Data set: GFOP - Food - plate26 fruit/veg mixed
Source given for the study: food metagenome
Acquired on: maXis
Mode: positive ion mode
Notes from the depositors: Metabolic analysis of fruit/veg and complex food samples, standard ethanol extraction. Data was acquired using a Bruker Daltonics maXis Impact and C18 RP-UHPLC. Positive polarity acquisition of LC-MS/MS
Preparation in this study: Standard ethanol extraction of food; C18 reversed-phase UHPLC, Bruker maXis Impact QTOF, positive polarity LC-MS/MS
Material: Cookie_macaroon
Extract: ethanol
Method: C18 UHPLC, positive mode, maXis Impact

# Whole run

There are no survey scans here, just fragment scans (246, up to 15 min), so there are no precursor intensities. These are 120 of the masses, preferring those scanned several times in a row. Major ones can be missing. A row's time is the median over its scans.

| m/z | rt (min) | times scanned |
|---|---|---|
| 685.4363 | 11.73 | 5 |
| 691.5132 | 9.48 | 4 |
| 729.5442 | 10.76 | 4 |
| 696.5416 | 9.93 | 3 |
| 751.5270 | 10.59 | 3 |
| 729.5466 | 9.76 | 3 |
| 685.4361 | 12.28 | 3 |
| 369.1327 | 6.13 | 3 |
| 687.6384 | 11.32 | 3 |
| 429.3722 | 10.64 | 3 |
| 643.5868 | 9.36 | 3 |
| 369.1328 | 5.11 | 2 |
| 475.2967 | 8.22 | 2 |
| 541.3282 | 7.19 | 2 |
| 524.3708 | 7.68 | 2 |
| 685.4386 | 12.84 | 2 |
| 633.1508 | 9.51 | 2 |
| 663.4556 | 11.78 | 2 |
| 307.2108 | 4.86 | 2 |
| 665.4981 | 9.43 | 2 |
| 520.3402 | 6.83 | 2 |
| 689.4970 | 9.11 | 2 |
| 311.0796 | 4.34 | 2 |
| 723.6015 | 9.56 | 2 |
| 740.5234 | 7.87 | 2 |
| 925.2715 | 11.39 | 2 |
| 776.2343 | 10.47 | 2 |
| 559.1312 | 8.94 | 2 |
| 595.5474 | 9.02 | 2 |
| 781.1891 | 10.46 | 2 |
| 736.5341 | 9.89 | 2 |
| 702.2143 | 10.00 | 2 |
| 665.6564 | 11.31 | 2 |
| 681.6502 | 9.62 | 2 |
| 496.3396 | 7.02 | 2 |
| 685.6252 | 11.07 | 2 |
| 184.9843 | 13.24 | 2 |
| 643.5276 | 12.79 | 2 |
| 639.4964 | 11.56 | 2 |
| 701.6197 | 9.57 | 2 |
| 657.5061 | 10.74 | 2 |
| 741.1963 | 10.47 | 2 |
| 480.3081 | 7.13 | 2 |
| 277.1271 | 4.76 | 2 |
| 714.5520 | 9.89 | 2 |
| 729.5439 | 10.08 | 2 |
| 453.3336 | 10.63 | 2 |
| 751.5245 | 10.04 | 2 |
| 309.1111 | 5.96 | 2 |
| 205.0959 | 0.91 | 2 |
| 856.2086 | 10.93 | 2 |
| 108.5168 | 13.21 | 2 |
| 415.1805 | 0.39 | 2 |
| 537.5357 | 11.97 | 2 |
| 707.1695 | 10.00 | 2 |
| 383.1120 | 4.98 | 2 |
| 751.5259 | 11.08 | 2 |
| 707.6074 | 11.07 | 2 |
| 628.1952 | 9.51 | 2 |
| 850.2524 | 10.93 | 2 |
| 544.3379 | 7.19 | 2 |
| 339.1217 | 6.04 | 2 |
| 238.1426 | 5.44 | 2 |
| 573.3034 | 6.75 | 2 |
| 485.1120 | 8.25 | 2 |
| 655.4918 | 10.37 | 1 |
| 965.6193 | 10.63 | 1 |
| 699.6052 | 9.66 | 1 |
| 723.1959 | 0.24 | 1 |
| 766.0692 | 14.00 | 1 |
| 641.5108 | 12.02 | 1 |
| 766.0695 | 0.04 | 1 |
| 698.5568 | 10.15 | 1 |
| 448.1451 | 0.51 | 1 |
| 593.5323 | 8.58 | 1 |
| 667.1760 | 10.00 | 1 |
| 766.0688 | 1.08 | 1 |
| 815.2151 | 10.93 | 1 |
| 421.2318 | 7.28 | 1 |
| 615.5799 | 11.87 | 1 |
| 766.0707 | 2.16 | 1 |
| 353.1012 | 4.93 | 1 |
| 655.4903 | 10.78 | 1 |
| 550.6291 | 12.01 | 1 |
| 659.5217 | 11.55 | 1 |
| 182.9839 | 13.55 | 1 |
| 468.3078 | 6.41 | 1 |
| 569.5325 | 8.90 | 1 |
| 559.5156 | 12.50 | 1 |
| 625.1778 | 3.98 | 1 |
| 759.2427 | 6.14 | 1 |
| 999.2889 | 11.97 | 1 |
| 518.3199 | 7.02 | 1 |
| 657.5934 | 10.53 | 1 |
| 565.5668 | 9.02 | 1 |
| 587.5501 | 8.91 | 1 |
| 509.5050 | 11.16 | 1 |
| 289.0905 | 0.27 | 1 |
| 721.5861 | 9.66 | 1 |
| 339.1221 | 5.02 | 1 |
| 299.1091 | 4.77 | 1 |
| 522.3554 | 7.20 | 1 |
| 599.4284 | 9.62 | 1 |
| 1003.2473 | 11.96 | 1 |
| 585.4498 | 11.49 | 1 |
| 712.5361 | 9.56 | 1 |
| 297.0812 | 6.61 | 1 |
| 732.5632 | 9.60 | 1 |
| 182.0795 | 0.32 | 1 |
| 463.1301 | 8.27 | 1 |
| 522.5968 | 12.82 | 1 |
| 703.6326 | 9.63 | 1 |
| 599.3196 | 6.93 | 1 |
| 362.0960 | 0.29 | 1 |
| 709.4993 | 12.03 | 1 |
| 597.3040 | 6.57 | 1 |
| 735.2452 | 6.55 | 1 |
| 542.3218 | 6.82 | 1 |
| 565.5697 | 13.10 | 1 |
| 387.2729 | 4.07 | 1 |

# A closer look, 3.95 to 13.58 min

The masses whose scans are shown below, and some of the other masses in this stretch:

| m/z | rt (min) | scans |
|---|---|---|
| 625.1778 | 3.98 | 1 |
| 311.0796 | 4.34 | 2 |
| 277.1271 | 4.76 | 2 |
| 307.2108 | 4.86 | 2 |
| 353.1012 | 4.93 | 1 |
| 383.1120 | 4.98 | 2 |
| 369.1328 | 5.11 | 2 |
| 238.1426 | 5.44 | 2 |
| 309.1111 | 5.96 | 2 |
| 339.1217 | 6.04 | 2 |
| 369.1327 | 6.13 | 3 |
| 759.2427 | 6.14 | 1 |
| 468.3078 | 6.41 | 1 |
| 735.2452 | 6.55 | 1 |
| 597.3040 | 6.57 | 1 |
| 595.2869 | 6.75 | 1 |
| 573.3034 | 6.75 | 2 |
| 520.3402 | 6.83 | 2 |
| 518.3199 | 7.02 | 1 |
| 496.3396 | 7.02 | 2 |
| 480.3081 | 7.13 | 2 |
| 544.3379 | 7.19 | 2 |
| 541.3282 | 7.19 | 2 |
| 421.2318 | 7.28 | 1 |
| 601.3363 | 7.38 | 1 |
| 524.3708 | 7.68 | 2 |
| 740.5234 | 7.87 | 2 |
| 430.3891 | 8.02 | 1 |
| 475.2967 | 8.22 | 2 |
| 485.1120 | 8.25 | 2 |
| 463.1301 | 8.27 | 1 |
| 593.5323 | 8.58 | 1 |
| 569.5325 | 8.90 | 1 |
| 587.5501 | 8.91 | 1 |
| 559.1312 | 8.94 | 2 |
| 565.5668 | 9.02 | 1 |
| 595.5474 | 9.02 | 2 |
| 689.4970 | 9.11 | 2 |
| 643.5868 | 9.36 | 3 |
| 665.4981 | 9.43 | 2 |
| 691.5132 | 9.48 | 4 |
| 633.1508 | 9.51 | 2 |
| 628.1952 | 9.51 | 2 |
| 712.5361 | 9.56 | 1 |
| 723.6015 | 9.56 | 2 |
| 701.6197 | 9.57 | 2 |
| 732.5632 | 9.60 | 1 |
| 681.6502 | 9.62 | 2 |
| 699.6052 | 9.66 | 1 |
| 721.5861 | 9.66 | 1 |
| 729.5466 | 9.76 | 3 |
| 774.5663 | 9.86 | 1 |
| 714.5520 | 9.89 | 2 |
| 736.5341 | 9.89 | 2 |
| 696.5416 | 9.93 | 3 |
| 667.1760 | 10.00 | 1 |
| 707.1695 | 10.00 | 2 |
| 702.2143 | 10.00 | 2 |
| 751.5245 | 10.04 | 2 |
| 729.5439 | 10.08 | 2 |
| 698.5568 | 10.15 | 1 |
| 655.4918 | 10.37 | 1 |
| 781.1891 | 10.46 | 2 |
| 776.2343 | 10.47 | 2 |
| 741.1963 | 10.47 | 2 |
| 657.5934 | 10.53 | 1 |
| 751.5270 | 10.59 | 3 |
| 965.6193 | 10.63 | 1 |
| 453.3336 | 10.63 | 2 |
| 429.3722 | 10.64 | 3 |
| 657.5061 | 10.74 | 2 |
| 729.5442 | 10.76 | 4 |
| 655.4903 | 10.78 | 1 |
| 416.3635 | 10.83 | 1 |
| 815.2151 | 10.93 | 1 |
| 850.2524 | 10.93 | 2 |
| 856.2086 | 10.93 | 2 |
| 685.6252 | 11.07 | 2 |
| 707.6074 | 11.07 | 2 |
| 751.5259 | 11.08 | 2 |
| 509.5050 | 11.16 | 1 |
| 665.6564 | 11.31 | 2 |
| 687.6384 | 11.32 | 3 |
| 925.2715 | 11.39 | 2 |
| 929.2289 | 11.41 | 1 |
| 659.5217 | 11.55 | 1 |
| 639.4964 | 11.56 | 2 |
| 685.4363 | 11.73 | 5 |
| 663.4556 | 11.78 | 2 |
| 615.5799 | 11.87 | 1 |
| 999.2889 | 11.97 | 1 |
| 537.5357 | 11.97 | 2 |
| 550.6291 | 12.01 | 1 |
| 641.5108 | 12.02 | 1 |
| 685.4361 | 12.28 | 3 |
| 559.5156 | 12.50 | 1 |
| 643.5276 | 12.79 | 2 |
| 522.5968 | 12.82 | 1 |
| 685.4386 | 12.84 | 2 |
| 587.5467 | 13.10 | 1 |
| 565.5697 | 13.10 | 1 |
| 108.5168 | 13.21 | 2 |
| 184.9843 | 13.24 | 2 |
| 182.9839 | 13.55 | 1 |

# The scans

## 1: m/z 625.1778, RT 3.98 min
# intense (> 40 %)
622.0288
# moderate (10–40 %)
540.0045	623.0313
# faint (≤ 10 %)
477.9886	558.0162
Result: Ion formula C28H33O16+; adduct and structure open. Much of the strong signal is not assigned to this ion.

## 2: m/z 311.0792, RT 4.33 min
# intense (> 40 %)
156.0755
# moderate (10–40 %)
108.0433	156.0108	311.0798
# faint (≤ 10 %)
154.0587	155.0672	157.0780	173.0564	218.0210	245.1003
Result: [M+H]+ of C12H14N4O4S, probably Sulfadimethoxine, COc1cc(NS(=O)(=O)c2ccc(N)cc2)nc(OC)n1. Class: Benzene and substituted derivatives.
Possible structures for C12H14N4O4S [M+H]+ (probability): Sulfadimethoxine, COc1cc(NS(=O)(=O)c2ccc(N)cc2)nc(OC)n1: 79%; sulphamoprine, COc1cc(OC)nc(NS(=O)(=O)c2ccc(N)cc2)n1: 9%; Sulfadoxine, COc1ncnc(NS(=O)(=O)c2ccc(N)cc2)c1OC: 5%; not listed: 7%
Fragment ions: 108.0433 = C6H6NO+; 154.0587 = C6H8N3O2+ from *Nc1cc(OC)nc(OC)n1; 156.0108 = C6H6NO2S+ from *S(=O)(=O)c1ccc(N)cc1; 156.0755 = C6H10N3O2+ from *Nc1cc(OC)nc(OC)n1; 218.0210 = C6H8N3O4S+ from *S(=O)(=O)Nc1cc(OC)nc(OC)n1; 245.1003 = C12H13N4O2+ (loss of H2O2S); 311.0798 = C12H15N4O4S+ (precursor)

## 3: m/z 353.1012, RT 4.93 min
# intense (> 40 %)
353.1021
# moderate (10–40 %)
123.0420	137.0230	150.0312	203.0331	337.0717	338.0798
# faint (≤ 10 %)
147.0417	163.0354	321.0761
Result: Tentative formulas, best first: C15H22NaO6S+ 0.08. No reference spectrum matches.

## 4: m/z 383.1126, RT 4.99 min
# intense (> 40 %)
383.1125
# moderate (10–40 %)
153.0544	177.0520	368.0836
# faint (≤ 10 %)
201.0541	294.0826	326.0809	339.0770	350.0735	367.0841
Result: Best ion formula, uncertain: C21H19O7+.
Possible structures for C21H18O7 [M+H]+ (probability): COc1cc(-c2oc3c(ccc4occ(C)c43)c(=O)c2O)cc(OC)c1OC: 18%; C=C(C)C1Cc2c(cc3oc(-c4ccc(O)c(O)c4)c(OC)c(=O)c3c2O)O1: 10%; not listed: 72%
Fragment ions: 153.0544 = C8H9O3+; 177.0520 = C10H9O3+; 201.0541 = C12H9O3+; 383.1125 = C21H19O7+ (precursor)

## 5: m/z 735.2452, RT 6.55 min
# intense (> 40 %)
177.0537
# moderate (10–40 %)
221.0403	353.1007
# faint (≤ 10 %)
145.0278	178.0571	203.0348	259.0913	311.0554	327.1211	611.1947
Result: Tentative formulas, best first: C30H43N2O19+ 0.27. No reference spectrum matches.

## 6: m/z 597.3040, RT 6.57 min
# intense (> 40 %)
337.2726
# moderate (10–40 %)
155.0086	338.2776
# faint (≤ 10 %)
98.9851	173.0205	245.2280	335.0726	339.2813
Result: Tentatively the lipid LPI 18:2 (C27H49O12P, [M+H]+).
Fragment ions: 155.0086 = C3H8O5P+; 173.0205 = C3H10O6P+; 335.0726 = C9H20O11P+; 337.2726 = C21H37O3+

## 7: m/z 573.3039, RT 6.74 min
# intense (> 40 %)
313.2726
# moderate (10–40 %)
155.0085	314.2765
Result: Probably LPI 16:0, C25H49O12P, as [M+H]+.
Fragment ions: 155.0085 = C3H8O5P+; 313.2726 = C19H37O3+

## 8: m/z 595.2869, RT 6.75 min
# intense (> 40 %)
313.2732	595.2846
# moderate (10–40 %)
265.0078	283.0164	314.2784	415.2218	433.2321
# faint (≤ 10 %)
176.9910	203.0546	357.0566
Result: Elutes with scan 7, and together they fit one molecule, C25H49O12P, as [M+H]+ there and [M+Na]+ here. Probably LPI 16:0, C25H49O12P, as [M+Na]+.
Fragment ions: 176.9910 = C3H7NaO5P+; 203.0546 = C8H11O6+; 283.0164 = C6H13NaO9P+; 313.2732 = C19H37O3+; 357.0566 = C11H18O11P+; 415.2218 = C19H37NaO6P+; 595.2846 = C25H49NaO12P+ (precursor)

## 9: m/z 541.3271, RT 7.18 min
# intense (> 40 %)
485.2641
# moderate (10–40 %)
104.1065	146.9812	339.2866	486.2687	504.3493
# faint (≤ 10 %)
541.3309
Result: Losses from the precursor: C4H8 to 485.2641. Fragments with one fitting formula: 104.1065 C5H14NO+. Often a marker: 104.1065 (choline); isomers are possible. Formula: undetermined. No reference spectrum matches.

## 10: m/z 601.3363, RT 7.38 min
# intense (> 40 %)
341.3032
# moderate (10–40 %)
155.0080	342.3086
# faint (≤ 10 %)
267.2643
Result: Probably LPI 18:0, C27H53O12P, as [M+H]+.
Fragment ions: 155.0080 = C3H8O5P+; 267.2643 = C18H35O+; 341.3032 = C21H41O3+

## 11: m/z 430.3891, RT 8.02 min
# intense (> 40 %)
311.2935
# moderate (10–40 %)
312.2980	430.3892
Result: [M]+ of C25H52NO4; a weak lead is bis(2-hydroxyethyl)-methyl-(2-octadecanoyloxyethyl)azanium, CCCCCCCCCCCCCCCCCC(=O)OCC[N+](C)(CCO)CCO or something close to it.
Fragment ions: 311.2935 = C20H39O2+; 430.3892 = C25H52NO4+ (precursor)

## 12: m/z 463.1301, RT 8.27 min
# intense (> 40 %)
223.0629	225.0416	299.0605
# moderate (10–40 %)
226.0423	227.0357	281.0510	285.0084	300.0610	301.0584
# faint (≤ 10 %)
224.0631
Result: Formula: undetermined. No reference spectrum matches.

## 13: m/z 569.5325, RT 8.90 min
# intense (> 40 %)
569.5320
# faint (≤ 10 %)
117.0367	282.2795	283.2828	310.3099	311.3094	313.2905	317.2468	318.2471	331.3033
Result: Formula: undetermined. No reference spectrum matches.

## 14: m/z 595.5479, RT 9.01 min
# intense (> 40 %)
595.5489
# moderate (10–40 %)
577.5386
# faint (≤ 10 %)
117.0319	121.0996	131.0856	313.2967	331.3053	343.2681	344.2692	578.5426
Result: Fragments with one fitting formula: 131.0856 C10H11+. Tentative formulas, best first: C35H71N4O3+ 0.13. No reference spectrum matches.

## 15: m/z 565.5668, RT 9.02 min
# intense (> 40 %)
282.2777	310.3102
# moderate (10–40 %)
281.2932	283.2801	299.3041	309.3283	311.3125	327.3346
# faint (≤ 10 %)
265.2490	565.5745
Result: [M+H]+ of C36H72N2O2; a weak lead is N-[2-(hexadecanoylamino)ethyl]octadecanamide, CCCCCCCCCCCCCCCCCC(=O)NCCNC(=O)CCCCCCCCCCCCCCC or something close to it.
Possible structures for C36H72N2O2 [M+H]+ (probability): N-[2-(hexadecanoylamino)ethyl]octadecanamide, CCCCCCCCCCCCCCCCCC(=O)NCCNC(=O)CCCCCCCCCCCCCCC: 43%; not listed: 57%
Fragment ions: 265.2490 = C18H33O+; 281.2932 = C18H37N2+; 282.2777 = C18H36NO+; 299.3041 = C18H39N2O+; 310.3102 = C20H40NO+; 327.3346 = C20H43N2O+

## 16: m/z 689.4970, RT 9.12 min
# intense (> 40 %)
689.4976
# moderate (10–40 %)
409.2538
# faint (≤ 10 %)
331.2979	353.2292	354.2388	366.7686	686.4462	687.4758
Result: Best ion formula, uncertain: C39H70NaO8+.
Fragment ions: 331.2979 = C23H39O+; 689.4976 = C39H70NaO8+ (precursor)

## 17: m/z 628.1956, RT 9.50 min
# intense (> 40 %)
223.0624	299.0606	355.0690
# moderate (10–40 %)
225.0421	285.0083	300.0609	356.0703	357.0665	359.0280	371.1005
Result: Reads as siloxane background ion.

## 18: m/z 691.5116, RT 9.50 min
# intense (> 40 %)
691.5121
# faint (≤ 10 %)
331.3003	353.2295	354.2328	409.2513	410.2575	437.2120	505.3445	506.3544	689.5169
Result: Best ion formula, uncertain: C39H72NaO8+.
Fragment ions: 409.2513 = C21H38NaO6+; 437.2120 = C21H34NaO8+; 505.3445 = C28H50NaO6+; 691.5121 = C39H72NaO8+ (precursor)

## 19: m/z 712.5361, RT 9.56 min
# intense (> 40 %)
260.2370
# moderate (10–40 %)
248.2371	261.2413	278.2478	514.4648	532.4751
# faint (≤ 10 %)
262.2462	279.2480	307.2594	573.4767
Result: Tentatively the lipid HexCer 34:3;O3 (C40H73NO9, [M+H]+).
Fragment ions: 248.2371 = C17H30N+; 260.2370 = C18H30N+; 278.2478 = C18H32NO+; 307.2594 = C20H35O2+

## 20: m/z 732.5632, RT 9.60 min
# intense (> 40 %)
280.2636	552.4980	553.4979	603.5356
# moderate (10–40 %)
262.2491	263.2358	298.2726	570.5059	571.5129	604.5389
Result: Tentatively the lipid HexCer 34:1;O4 (C40H77NO10, [M+H]+).
Fragment ions: 262.2491 = C18H32N+; 263.2358 = C18H31O+; 280.2636 = C18H34NO+; 298.2726 = C18H36NO2+; 552.4980 = C34H66NO4+; 553.4979 = C38H65O2+; 570.5059 = C34H68NO5+

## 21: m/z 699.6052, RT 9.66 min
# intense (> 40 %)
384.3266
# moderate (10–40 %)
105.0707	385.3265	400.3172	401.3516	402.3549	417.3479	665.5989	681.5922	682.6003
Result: Losses from the precursor: H2O to 681.5922. Formula: undetermined. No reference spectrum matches.

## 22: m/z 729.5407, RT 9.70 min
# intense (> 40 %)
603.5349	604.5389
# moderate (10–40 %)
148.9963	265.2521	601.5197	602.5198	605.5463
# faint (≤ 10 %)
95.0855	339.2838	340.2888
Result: C41H78O8P+; most likely C41H77O8P as [M+H]+. No structure assigned.
Fragment ions: 95.0855 = C7H11+; 265.2521 = C18H33O+; 601.5197 = C39H69O4+; 603.5349 = C39H71O4+; 605.5463 = C39H73O4+

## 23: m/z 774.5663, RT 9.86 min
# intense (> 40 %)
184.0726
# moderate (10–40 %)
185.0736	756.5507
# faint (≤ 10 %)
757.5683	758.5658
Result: C42H81NO9P+; most likely C42H80NO9P as [M+H]+. No structure assigned. Class: Glycerophospholipids.
Fragment ions: 184.0726 = C5H15NO4P+; 756.5507 = C42H79NO8P+ (loss of H2O)

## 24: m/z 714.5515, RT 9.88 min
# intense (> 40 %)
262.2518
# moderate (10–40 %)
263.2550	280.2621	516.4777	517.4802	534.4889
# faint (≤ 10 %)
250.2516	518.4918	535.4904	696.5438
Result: Tentatively the lipid HexCer 34:2;O3 (C40H75NO9, [M+H]+).
Fragment ions: 250.2516 = C17H32N+; 262.2518 = C18H32N+; 280.2621 = C18H34NO+; 516.4777 = C34H62NO2+; 518.4918 = C34H64NO2+

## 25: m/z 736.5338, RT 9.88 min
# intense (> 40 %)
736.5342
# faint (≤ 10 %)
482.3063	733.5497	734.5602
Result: Elutes with scan 24, and the two masses fit one molecule, C40H75NO9, as [M+H]+ there and [M+Na]+ here. So this ion is probably C40H75NNaO9+.

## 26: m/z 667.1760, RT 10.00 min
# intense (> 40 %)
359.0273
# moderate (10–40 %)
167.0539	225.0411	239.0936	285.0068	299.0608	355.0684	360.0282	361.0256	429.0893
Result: Reads as siloxane background ion.

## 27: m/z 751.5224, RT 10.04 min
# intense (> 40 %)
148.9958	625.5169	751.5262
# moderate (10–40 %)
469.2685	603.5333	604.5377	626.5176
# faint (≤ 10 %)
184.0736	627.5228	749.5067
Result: C41H77NaO8P+; most likely C41H77O8P as [M+Na]+. No structure assigned. Class: Glycerophospholipids.
Fragment ions: 148.9958 = C2H7NaO4P+; 603.5333 = C39H71O4+; 751.5262 = C41H77NaO8P+ (precursor)

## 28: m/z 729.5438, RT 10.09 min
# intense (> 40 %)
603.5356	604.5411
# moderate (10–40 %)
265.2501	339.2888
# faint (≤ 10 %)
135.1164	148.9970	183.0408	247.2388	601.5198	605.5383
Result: Elutes with scan 27, and the two masses fit one molecule, C41H77O8P, as [M+Na]+ there and [M+H]+ here. That would make the ion C41H78O8P+.

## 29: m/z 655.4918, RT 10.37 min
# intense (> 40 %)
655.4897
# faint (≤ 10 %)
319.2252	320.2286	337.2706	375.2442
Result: C39H68NaO6+; most likely C39H68O6 as [M+Na]+. No structure assigned.
Fragment ions: 319.2252 = C20H31O3+; 655.4897 = C39H68NaO6+ (precursor)

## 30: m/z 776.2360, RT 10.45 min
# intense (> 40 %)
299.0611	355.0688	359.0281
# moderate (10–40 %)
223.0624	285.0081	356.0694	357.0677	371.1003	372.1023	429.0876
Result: Reads as siloxane background ion.

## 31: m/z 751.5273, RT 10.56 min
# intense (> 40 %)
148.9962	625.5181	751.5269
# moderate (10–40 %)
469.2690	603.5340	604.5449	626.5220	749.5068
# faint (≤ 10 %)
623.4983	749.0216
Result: Formula: undetermined. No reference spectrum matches. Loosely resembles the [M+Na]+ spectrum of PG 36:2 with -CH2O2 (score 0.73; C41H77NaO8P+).

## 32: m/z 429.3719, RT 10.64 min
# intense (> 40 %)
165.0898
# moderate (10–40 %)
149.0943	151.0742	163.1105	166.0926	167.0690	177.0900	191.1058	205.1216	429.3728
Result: Best ion formula, uncertain: C29H49O2+.
Fragment ions: 149.0943 = C10H13O+; 151.0742 = C9H11O2+; 163.1105 = C11H15O+; 165.0898 = C10H13O2+; 177.0900 = C11H13O2+; 191.1058 = C12H15O2+; 205.1216 = C13H17O2+; 429.3728 = C29H49O2+ (precursor)

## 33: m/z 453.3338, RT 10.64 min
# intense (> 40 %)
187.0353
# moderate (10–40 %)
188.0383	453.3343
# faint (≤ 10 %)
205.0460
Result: Best ion formula, uncertain: C28H46NaO3+.
Possible structures for C28H46O3 [M+Na]+ (probability): Cc1c(O)cc2c(c1C=O)OC(C)(CCCC(C)CCCC(C)CCCC(C)C)CC2: 11%; Cc1cc(O)c(C=O)c2c1OC(C)(CCCC(C)CCCC(C)CCCC(C)C)CC2: 10%; CC(=O)c1c(O)ccc2c1OC(C)(CCCC(C)CCCC(C)CCCC(C)C)CC2: 6%; CC(=O)c1cc2c(cc1O)OC(C)(CCCC(C)CCCC(C)CCCC(C)C)CC2: 4%; not listed: 69%
Fragment ions: 187.0353 = C9H8NaO3+; 453.3343 = C28H46NaO3+ (precursor)

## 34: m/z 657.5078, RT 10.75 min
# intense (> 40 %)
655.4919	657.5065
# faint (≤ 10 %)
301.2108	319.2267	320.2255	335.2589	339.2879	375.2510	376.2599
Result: Ion formula C39H70NaO6+; adduct and structure open.

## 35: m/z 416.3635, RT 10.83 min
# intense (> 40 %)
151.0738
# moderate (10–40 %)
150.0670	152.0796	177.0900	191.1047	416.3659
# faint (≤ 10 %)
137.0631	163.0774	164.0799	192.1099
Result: Tentative formulas, best first: C26H46N3O+ 0.65. If right, neutral C26H45N3O, [M+H]+. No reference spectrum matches.

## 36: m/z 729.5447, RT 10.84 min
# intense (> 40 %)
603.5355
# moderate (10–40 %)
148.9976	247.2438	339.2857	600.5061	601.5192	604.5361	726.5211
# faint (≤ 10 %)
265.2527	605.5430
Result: Ion formula C41H78O8P+; adduct and structure open.

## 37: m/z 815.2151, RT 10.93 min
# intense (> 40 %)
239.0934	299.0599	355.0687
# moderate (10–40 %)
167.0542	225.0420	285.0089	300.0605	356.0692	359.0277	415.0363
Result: Reads as siloxane background ion.

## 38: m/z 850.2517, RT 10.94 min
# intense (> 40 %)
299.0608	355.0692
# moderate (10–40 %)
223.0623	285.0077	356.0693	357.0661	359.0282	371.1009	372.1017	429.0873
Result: Reads as siloxane background ion.

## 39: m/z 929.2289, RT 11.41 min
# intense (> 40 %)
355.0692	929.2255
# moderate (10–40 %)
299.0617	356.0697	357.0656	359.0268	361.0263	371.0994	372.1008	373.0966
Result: Reads as siloxane background ion.

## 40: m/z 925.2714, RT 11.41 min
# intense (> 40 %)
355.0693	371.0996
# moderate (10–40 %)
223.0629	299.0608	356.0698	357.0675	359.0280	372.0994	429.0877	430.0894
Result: Reads as siloxane background ion.

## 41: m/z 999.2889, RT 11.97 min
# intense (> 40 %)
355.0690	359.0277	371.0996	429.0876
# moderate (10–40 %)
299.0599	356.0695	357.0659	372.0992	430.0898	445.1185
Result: Reads as siloxane background ion.

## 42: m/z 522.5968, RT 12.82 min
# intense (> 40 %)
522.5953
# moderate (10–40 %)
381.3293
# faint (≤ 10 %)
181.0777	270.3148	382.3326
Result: Best ion formula, uncertain: C36H76N+.

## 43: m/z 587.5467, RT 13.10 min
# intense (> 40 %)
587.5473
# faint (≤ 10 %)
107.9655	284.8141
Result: Ion formula C36H72N2NaO2+; adduct and structure open. This ion alone may not settle the call.

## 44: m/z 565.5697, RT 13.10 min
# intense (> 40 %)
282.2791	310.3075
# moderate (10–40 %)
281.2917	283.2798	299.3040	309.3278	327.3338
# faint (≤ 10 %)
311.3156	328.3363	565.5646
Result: [M+H]+ of C36H72N2O2; a weak lead is N-[2-(hexadecanoylamino)ethyl]octadecanamide, CCCCCCCCCCCCCCCCCC(=O)NCCNC(=O)CCCCCCCCCCCCCCC or something close to it. Class: Fatty Acyls.
Possible structures for C36H72N2O2 [M+H]+ (probability): N-[2-(hexadecanoylamino)ethyl]octadecanamide, CCCCCCCCCCCCCCCCCC(=O)NCCNC(=O)CCCCCCCCCCCCCCC: 43%; not listed: 57%
Fragment ions: 281.2917 = C18H37N2+; 282.2791 = C18H36NO+; 299.3040 = C18H39N2O+; 310.3075 = C20H40NO+; 327.3338 = C20H43N2O+; 565.5646 = C36H73N2O2+ (precursor)

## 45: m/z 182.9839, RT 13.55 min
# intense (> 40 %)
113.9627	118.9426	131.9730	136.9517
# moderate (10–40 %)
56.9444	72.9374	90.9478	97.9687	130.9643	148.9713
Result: Reads as inorganic or metal-containing ion.

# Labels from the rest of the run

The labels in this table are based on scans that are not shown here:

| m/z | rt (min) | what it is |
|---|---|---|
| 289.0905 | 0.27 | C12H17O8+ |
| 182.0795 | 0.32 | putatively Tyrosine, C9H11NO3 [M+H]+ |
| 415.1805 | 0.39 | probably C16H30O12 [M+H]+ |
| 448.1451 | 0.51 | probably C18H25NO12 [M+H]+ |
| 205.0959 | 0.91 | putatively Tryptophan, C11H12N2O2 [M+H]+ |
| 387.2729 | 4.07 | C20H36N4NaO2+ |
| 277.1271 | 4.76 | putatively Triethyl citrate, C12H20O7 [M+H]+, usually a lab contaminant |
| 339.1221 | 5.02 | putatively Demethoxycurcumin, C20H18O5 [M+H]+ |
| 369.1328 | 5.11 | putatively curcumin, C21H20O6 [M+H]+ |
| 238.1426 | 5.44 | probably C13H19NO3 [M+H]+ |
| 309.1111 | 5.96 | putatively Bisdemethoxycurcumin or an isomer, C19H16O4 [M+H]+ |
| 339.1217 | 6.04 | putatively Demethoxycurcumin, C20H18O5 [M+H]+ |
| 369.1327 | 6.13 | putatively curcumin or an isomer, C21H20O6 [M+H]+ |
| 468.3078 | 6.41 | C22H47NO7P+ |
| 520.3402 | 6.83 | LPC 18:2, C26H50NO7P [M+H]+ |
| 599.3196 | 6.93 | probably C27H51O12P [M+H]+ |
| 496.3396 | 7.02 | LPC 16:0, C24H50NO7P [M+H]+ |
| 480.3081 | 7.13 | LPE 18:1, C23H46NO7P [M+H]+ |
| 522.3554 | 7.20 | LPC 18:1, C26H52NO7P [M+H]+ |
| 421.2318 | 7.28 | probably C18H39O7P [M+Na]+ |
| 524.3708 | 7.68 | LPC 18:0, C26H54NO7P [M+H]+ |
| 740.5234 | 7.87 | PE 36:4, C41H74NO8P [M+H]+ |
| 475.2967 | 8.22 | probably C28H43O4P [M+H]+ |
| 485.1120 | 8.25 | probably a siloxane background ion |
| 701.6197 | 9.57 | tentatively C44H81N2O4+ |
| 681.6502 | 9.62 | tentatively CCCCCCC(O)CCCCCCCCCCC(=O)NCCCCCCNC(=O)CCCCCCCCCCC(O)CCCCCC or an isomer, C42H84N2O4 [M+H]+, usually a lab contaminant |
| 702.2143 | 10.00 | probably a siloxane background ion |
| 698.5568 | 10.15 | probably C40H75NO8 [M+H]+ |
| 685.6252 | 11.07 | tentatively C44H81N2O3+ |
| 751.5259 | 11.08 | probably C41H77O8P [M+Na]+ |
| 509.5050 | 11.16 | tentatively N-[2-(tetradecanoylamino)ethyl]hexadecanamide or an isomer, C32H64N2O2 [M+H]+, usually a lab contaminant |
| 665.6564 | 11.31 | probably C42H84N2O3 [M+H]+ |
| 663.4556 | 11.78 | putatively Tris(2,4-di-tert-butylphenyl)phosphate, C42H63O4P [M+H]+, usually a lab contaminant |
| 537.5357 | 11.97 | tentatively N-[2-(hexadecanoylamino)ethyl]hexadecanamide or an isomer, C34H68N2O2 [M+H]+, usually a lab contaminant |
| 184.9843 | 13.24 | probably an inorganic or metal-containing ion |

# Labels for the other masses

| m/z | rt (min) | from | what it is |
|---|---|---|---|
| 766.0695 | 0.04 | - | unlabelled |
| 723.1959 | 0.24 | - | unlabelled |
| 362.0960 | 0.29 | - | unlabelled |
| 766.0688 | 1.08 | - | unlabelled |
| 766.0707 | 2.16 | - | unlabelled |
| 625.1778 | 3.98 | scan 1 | probably C28H33O16+ (the spectrum may be mixed) |
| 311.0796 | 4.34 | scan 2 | likely Sulfadimethoxine, C12H14N4O4S [M+H]+, often an added standard |
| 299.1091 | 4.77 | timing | probably [M+Na]+ of the molecule that gives 277.1271 (putatively Triethyl citrate), usually a lab contaminant |
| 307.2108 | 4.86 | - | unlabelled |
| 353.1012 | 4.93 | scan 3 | unlabelled |
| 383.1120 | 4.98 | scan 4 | tentatively C21H19O7+ |
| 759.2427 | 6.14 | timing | probably [2M+Na]+ of the molecule that gives 369.1327 (putatively curcumin or an isomer) |
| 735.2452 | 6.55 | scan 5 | unlabelled |
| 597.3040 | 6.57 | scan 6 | tentatively LPI 18:2, C27H49O12P [M+H]+ |
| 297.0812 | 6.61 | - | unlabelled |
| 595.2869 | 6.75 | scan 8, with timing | probably [M+Na]+ of the molecule that gives 573.3034 (likely LPI 16:0) |
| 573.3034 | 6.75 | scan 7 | likely LPI 16:0, C25H49O12P [M+H]+ |
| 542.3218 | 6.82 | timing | probably [M+Na]+ of the molecule that gives 520.3402 (LPC 18:2) |
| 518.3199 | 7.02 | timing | probably [M+Na]+ of the molecule that gives 496.3396 (LPC 16:0) |
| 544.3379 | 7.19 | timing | probably [M+Na]+ of the molecule that gives 522.3554 (LPC 18:1) |
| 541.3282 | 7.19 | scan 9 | unlabelled |
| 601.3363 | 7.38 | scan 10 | likely LPI 18:0, C27H53O12P [M+H]+ |
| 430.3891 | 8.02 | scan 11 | tentatively bis(2-hydroxyethyl)-methyl-(2-octadecanoyloxyethyl)azanium or an isomer, C25H52NO4 [M]+, usually a lab contaminant |
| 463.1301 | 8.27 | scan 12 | unlabelled |
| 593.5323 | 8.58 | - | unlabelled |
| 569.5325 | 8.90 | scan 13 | unlabelled |
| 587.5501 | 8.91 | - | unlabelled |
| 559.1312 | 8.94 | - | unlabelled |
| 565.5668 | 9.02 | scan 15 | tentatively N-[2-(hexadecanoylamino)ethyl]octadecanamide or an isomer, C36H72N2O2 [M+H]+, usually a lab contaminant |
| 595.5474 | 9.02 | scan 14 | unlabelled |
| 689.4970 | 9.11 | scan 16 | tentatively C39H70NaO8+ |
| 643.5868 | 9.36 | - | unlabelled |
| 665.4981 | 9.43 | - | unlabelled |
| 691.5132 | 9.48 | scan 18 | tentatively C39H72NaO8+ |
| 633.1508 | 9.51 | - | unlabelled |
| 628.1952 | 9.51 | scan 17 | probably a siloxane background ion |
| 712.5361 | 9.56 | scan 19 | tentatively HexCer 34:3;O3, C40H73NO9 [M+H]+ |
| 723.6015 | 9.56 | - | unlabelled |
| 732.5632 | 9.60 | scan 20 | tentatively HexCer 34:1;O4, C40H77NO10 [M+H]+ |
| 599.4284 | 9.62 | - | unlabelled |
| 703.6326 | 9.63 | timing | probably [M+Na]+ of the molecule that gives 681.6502 (C42H84N2O4), usually a lab contaminant |
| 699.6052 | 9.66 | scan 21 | unlabelled |
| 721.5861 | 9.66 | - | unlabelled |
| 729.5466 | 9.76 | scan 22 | probably C41H77O8P [M+H]+ |
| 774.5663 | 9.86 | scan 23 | probably C42H80NO9P [M+H]+ |
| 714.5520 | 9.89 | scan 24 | tentatively HexCer 34:2;O3, C40H75NO9 [M+H]+ |
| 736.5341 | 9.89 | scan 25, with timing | probably [M+Na]+ of the molecule that gives 714.5520 (tentatively HexCer 34:2;O3) |
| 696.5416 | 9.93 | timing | probably [M+H-H2O]+ of the molecule that gives 714.5520 (tentatively HexCer 34:2;O3) |
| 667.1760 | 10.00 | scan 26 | probably a siloxane background ion |
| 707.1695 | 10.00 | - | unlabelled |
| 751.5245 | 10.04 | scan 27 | probably C41H77O8P [M+Na]+ |
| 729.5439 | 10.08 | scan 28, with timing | probably [M+H]+ of the molecule that gives 751.5245 (C41H77O8P) |
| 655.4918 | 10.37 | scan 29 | probably C39H68O6 [M+Na]+ |
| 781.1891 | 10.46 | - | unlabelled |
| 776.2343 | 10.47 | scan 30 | probably a siloxane background ion |
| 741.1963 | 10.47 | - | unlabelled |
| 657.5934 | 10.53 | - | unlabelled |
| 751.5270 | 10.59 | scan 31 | unlabelled |
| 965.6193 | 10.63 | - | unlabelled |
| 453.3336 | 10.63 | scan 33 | tentatively C28H46NaO3+ |
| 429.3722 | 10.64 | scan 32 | tentatively C29H49O2+ |
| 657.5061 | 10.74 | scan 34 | probably C39H70NaO6+ |
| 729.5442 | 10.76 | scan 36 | probably C41H78O8P+ |
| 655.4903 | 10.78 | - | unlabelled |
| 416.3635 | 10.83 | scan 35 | unlabelled |
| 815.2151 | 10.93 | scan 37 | probably a siloxane background ion |
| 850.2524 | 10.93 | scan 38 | probably a siloxane background ion |
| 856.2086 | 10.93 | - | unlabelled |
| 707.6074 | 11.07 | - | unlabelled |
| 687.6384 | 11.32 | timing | probably [M+Na]+ of the molecule that gives 665.6564 (C42H84N2O3) |
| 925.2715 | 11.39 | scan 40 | probably a siloxane background ion |
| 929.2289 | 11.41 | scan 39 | probably a siloxane background ion |
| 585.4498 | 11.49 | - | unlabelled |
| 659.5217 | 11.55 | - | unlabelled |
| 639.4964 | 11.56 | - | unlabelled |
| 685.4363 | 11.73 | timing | probably [M+Na]+ of the molecule that gives 663.4556 (putatively Tris(2,4-di-tert-butylphenyl)phosphate), usually a lab contaminant |
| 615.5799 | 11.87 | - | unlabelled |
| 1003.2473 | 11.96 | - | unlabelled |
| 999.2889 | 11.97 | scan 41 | probably a siloxane background ion |
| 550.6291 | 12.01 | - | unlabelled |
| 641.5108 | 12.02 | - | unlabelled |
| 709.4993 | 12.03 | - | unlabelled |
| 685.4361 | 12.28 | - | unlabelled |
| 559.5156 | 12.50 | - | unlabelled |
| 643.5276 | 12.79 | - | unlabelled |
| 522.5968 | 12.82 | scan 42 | tentatively C36H76N+ |
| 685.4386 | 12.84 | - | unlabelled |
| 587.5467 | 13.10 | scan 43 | probably C36H72N2NaO2+ |
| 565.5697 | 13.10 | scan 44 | tentatively N-[2-(hexadecanoylamino)ethyl]octadecanamide or an isomer, C36H72N2O2 [M+H]+, usually a lab contaminant |
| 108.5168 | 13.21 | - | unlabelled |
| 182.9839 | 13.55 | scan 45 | probably an inorganic or metal-containing ion |
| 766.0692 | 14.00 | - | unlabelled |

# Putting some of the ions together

- At 4.76 min, 2 masses probably come from one molecule, putatively Triethyl citrate (C12H20O7), usually a lab contaminant: 277.1271 [M+H]+ and 299.1091 [M+Na]+.
- At 6.13 min, 2 masses probably come from one molecule, putatively curcumin or an isomer (C21H20O6): 369.1327 [M+H]+ and 759.2427 [2M+Na]+.
- At 6.75 min, 2 masses probably come from one molecule, likely LPI 16:0 (C25H49O12P): 573.3034 [M+H]+ and 595.2869 [M+Na]+.
- At 6.83 min, 2 masses probably come from one molecule, LPC 18:2 (C26H50NO7P): 520.3402 [M+H]+ and 542.3218 [M+Na]+.
- At 7.02 min, 2 masses probably come from one molecule, LPC 16:0 (C24H50NO7P): 496.3396 [M+H]+ and 518.3199 [M+Na]+.
- At 7.20 min, 2 masses probably come from one molecule, LPC 18:1 (C26H52NO7P): 522.3554 [M+H]+ and 544.3379 [M+Na]+.
- At 9.62 min, 2 masses probably come from one molecule, tentatively CCCCCCC(O)CCCCCCCCCCC(=O)NCCCCCCNC(=O)CCCCCCCCCCC(O)CCCCCC or an isomer (C42H84N2O4), usually a lab contaminant: 681.6502 [M+H]+ and 703.6326 [M+Na]+.
- At 9.89 min, 3 masses probably come from one molecule, tentatively HexCer 34:2;O3 (C40H75NO9): 714.5520 [M+H]+, 736.5341 [M+Na]+ and 696.5416 [M+H-H2O]+.
- At 10.04 min, 2 masses probably come from one molecule, C41H77O8P: 751.5245 [M+Na]+ and 729.5439 [M+H]+.
- At 11.31 min, 2 masses probably come from one molecule, C42H84N2O3: 665.6564 [M+H]+ and 687.6384 [M+Na]+.
- At 11.78 min, 2 masses probably come from one molecule, putatively Tris(2,4-di-tert-butylphenyl)phosphate (C42H63O4P), usually a lab contaminant: 663.4556 [M+H]+ and 685.4363 [M+Na]+.